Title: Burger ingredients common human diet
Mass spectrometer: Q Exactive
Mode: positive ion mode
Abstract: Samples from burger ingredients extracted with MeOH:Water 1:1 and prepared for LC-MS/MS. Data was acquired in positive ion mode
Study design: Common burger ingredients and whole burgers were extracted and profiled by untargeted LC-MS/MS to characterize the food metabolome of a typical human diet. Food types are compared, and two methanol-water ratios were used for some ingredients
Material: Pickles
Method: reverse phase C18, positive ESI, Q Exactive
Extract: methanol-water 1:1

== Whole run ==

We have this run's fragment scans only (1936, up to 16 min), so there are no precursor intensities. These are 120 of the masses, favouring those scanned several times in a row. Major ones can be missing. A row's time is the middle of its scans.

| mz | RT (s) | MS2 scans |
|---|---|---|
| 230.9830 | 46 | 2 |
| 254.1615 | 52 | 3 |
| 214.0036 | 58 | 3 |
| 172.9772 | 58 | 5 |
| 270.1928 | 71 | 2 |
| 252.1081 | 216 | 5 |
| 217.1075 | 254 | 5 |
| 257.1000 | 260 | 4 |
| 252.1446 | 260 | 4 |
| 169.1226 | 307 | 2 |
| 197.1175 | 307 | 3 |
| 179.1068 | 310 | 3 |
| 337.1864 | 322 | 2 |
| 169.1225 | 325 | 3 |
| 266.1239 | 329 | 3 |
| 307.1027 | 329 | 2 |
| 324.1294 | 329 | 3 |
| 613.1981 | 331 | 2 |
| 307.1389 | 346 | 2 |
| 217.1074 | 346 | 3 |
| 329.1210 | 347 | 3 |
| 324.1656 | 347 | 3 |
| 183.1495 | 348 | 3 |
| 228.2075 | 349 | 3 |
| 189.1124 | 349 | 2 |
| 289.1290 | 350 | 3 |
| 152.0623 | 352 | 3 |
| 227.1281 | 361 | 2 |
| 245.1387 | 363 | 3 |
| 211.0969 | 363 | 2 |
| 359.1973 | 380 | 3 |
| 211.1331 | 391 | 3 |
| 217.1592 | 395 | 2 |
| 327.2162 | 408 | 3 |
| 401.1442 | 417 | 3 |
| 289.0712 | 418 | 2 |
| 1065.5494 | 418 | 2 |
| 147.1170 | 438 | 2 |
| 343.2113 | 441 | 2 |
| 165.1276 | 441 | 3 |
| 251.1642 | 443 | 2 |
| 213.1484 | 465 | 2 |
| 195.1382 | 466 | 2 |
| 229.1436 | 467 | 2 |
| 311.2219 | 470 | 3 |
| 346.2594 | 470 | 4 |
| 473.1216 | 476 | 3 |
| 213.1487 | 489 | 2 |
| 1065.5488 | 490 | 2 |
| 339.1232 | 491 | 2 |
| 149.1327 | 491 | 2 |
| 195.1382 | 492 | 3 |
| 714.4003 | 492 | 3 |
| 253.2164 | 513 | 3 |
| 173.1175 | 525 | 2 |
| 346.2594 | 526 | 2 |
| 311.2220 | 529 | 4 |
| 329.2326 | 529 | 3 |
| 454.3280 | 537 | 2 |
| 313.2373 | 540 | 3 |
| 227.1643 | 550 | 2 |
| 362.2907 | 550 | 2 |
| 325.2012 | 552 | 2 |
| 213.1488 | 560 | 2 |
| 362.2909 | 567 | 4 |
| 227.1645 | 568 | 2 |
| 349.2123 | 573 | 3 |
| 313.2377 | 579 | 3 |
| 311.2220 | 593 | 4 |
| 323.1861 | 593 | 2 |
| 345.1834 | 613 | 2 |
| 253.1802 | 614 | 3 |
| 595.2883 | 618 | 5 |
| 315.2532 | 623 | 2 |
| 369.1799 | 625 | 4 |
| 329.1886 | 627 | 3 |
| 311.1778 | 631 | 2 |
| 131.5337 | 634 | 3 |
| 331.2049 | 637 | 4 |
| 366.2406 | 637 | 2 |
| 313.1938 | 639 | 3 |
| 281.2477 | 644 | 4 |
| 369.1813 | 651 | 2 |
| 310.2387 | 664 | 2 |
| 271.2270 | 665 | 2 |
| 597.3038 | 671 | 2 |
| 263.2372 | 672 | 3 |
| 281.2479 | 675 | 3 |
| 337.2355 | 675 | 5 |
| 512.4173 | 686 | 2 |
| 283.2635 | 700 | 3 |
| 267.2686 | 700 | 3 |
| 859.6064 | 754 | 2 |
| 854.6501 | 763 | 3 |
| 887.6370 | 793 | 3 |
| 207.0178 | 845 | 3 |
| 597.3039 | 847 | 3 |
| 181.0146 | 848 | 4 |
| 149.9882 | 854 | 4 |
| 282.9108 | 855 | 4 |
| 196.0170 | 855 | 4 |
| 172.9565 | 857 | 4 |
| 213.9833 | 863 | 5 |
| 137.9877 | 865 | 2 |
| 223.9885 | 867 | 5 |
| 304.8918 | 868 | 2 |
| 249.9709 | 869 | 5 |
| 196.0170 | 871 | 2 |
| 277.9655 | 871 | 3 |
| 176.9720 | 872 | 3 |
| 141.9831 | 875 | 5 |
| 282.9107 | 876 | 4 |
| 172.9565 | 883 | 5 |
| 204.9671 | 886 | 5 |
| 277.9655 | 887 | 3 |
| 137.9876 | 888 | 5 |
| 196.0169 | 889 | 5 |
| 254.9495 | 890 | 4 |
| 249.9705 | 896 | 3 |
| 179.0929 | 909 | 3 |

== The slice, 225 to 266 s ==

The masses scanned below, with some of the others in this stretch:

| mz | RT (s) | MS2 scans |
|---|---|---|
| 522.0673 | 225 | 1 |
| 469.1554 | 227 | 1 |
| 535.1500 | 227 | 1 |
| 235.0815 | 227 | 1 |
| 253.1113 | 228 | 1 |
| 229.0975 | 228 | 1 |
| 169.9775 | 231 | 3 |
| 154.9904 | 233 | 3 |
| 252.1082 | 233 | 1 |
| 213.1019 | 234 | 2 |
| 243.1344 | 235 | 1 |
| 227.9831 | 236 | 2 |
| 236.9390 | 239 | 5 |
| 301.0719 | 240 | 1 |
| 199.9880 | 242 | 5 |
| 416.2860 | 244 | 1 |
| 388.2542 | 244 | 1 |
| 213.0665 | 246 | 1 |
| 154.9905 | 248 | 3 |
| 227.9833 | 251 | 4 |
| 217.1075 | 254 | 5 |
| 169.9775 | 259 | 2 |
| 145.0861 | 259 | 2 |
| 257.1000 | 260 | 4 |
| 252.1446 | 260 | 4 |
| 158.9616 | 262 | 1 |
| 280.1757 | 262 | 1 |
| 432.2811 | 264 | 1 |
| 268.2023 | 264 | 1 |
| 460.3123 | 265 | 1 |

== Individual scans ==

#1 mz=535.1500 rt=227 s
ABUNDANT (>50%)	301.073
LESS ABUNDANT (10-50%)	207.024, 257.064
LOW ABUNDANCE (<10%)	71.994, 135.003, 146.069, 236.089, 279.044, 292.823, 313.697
Ranked ion formulas (unconfirmed): C23H27N4O9S+, score 0.15.

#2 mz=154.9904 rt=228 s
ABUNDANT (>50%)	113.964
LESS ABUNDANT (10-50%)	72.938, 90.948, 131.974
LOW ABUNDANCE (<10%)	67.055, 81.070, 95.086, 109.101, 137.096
Likely inorganic or metal-containing ion. Estimated probability 0.80.

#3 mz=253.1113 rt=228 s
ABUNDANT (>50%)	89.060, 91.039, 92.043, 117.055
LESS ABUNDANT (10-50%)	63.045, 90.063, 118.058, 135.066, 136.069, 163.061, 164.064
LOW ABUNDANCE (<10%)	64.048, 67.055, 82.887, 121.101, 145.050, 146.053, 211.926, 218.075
[M+NH4]+ of C9H14O7; best candidate, uncertain: 2-[2-(2-hydroxypropanoyloxy)propanoyloxy]propanoic acid, CC(O)C(=O)OC(C)C(=O)OC(C)C(=O)O. Estimated probability 0.70. Class: Carboxylic acids and derivatives. The selected precursor is its M+1 isotope peak.

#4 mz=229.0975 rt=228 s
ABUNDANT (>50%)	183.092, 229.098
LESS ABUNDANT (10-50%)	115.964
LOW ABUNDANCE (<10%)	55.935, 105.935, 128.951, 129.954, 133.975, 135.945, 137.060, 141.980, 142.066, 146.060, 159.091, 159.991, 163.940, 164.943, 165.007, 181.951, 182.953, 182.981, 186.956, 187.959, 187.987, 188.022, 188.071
Ion formula C13H13N2O2+; adduct and structure open. A better scan would help confirm this. Estimated probability 0.97.
Chance of each structure for C13H12N2O2 [M+H]+: CC1=NC(C(=O)O)Cc2c1[nH]c1ccccc21, p=0.08; CC1=NCC(C(=O)O)c2c1[nH]c1ccccc21, p=0.03; 1,2,10,10a-tetrahydrophenazine-1-carboxylic acid, O=C(O)C1CC=CC2=Nc3ccccc3NC21, p=0.03; something else, p=0.86
Peak assignments: 183.092 = C12H11N2+; 188.071 = C11H10NO2+; 229.098 = C13H13N2O2+ precursor

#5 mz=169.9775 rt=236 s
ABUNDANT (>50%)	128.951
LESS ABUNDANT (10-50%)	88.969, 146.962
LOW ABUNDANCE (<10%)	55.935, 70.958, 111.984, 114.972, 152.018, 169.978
Likely inorganic or metal-containing ion. Estimated probability 0.80.

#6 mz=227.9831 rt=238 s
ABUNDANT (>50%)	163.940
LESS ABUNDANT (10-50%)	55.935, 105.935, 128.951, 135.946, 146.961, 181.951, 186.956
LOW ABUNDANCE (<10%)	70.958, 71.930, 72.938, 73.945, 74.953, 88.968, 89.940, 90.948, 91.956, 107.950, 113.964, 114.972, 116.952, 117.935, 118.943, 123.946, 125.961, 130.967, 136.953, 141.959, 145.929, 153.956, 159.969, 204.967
Likely inorganic or metal-containing ion. Estimated probability 0.80.

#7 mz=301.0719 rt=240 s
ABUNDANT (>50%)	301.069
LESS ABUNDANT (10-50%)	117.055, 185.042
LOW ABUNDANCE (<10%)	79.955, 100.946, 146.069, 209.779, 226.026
Low-mass fragments fit 117.055 C5H9O3+.

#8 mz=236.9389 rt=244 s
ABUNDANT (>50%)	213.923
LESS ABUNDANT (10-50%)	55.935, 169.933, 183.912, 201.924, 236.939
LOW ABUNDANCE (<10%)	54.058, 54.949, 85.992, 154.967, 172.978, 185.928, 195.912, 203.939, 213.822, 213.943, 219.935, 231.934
Likely inorganic or metal-containing ion. Estimated probability 0.80.

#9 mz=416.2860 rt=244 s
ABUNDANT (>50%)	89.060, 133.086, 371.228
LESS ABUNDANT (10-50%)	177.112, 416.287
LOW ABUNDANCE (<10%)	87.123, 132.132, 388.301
Likely formula C18H38O9 ([M+NH4]+, ion C18H42NO9+). Estimated probability 0.83. Class: Organooxygen compounds.
Chance of each structure for C18H38O9 [M+NH4]+: 3,6,9,12,15,18,21,24-octaoxahexacosan-1-ol, CCOCCOCCOCCOCCOCCOCCOCCOCCO, p=0.41; something else, p=0.59
Peak assignments: 89.060 = C4H9O2+; 177.112 = C8H17O4+; 371.228 = C16H35O9+; 416.287 = C18H42NO9+ precursor

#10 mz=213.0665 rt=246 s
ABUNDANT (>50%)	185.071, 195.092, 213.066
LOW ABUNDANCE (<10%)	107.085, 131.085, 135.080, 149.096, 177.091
Ion formula C12H9N2O2+; adduct and structure open. A better scan would help confirm this.

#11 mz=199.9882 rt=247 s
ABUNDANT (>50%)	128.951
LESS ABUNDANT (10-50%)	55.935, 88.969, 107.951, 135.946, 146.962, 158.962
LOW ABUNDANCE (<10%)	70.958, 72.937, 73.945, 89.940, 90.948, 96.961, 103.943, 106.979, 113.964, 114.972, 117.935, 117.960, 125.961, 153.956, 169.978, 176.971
Likely inorganic or metal-containing ion. Estimated probability 0.80.

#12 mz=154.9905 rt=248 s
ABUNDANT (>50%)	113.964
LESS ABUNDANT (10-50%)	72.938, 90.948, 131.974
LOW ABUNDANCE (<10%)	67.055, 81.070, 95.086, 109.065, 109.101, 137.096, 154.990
Likely inorganic or metal-containing ion. Estimated probability 0.80.

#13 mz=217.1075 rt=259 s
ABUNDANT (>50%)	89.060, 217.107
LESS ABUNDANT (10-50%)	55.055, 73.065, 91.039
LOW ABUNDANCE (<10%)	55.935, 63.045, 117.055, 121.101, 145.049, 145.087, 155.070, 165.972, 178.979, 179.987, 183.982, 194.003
Mass differences fit C6H10O5 to 55.055. Ranked ion formulas (unconfirmed): C10H17O5+, score 0.89. If right, neutral C10H16O5, [M+H]+. Under C10H17O5+: peaks explained: 145.087 C7H13O3+, 145.049 C6H9O4+, 91.039 C3H7O3+, 89.060 C4H9O2+, 73.065 C4H9O+, 63.045 C2H7O2+, 55.055 C4H7+.

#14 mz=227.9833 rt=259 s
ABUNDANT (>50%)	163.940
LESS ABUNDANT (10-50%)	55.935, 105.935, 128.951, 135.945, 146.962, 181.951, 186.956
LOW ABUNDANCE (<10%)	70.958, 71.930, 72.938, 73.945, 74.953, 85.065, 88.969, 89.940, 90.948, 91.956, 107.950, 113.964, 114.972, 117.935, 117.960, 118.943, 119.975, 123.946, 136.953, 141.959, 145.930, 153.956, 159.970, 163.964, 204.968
Likely inorganic or metal-containing ion. Estimated probability 0.80.

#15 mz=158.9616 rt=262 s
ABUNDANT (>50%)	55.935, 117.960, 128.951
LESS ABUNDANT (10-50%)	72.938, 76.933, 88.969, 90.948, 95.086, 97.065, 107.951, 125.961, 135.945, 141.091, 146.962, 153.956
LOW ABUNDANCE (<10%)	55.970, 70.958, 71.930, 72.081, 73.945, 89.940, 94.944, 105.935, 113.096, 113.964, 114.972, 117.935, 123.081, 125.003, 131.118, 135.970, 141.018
Likely salt cluster ion. Estimated probability 0.80.

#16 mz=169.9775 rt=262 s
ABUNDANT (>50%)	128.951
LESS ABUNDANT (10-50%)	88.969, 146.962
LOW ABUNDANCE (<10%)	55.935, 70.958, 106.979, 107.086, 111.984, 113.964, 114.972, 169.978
Likely inorganic or metal-containing ion. Estimated probability 0.80.

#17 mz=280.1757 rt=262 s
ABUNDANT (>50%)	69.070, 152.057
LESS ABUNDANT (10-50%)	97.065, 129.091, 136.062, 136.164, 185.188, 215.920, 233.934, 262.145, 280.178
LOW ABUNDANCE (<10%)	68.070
Ion formula C12H26NO6+; adduct and structure open. A better scan would help confirm this.

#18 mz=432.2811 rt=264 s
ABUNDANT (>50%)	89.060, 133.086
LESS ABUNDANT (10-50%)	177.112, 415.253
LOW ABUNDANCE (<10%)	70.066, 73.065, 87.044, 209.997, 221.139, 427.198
[M+NH4]+ of C18H38O10, probably Nonaethylene glycol, OCCOCCOCCOCCOCCOCCOCCOCCOCCO. Estimated probability 0.88. Class: Organooxygen compounds.
Chance of each structure for C18H38O10 [M+NH4]+: Nonaethylene glycol, OCCOCCOCCOCCOCCOCCOCCOCCOCCO, p=0.88; something else, p=0.12
Peak assignments: 87.044 = C4H7O2+; 89.060 = C4H9O2+ (*CCOCCO); 177.112 = C8H17O4+ (*CCOCCOCCOCCO); 415.253 = C18H39O10+

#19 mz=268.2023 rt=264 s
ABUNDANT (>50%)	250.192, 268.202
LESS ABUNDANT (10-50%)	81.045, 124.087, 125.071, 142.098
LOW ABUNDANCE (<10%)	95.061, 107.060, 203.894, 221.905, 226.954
[M+H]+ of C14H25N3O2; best candidate, uncertain: CCCCCCCC(=O)NC(CO)Cc1cnc[nH]1. Estimated probability 0.63. Class: Fatty Acyls.
Chance of each structure for C14H25N3O2 [M+H]+: CCCCCCCC(=O)NC(CO)Cc1cnc[nH]1, p=0.63; something else, p=0.37
Peak assignments: 81.045 = C4H5N2+; 95.061 = C5H7N2+; 107.060 = C6H7N2+; 124.087 = C6H10N3+; 125.071 = C6H9N2O+; 142.098 = C6H12N3O+; 250.192 = C14H24N3O+; 268.202 = C14H26N3O2+ precursor

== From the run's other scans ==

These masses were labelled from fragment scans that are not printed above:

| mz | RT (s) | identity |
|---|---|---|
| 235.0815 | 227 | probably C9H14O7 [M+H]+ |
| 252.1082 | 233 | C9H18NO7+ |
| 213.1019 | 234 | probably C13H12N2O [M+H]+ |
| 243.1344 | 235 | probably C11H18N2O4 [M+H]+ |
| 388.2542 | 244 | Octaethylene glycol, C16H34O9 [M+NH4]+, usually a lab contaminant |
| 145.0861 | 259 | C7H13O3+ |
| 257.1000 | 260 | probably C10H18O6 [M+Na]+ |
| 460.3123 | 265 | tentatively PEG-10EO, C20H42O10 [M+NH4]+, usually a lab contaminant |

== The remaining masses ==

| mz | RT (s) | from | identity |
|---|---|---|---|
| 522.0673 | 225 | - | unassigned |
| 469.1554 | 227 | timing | probably [2M+H]+ of the molecule that gives 235.0815 (C9H14O7) |
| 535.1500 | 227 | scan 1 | unassigned |
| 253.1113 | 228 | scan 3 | perhaps an isotope peak of C9H18NO7+ |
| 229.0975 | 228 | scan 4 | probably C13H13N2O2+ |
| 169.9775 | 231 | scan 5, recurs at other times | probably an inorganic or metal-containing ion (perhaps background, or a peak's tail) |
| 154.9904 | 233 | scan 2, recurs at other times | probably an inorganic or metal-containing ion (perhaps background, or a peak's tail) |
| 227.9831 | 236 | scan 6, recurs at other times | probably an inorganic or metal-containing ion (perhaps background, or a peak's tail) |
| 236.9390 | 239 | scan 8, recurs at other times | probably an inorganic or metal-containing ion (perhaps background, or a peak's tail) |
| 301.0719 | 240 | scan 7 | unassigned |
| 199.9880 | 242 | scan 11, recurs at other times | probably an inorganic or metal-containing ion (perhaps background, or a peak's tail) |
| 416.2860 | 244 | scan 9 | probably C18H38O9 [M+NH4]+ |
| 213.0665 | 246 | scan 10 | probably C12H9N2O2+ |
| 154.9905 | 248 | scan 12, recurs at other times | probably an inorganic or metal-containing ion (perhaps background, or a peak's tail) |
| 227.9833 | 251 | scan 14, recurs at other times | probably an inorganic or metal-containing ion (perhaps background, or a peak's tail) |
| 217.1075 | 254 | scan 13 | unassigned |
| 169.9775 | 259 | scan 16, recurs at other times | probably an inorganic or metal-containing ion (perhaps background, or a peak's tail) |
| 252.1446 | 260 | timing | probably [M+NH4]+ of the molecule that gives 257.1000 (C10H18O6) |
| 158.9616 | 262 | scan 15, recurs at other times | probably a salt cluster ion (perhaps background, or a peak's tail) |
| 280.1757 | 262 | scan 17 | probably C12H26NO6+ |
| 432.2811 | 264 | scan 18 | likely Nonaethylene glycol, C18H38O10 [M+NH4]+, usually a lab contaminant |
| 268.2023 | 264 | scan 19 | tentatively CCCCCCCC(=O)NC(CO)Cc1cnc[nH]1, C14H25N3O2 [M+H]+ |

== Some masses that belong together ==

- At 227 s, 2 masses probably come from one molecule, C9H14O7: 235.0815 [M+H]+ and 469.1554 [2M+H]+.
- At 260 s, 2 masses probably come from one molecule, C10H18O6: 257.1000 [M+Na]+ and 252.1446 [M+NH4]+.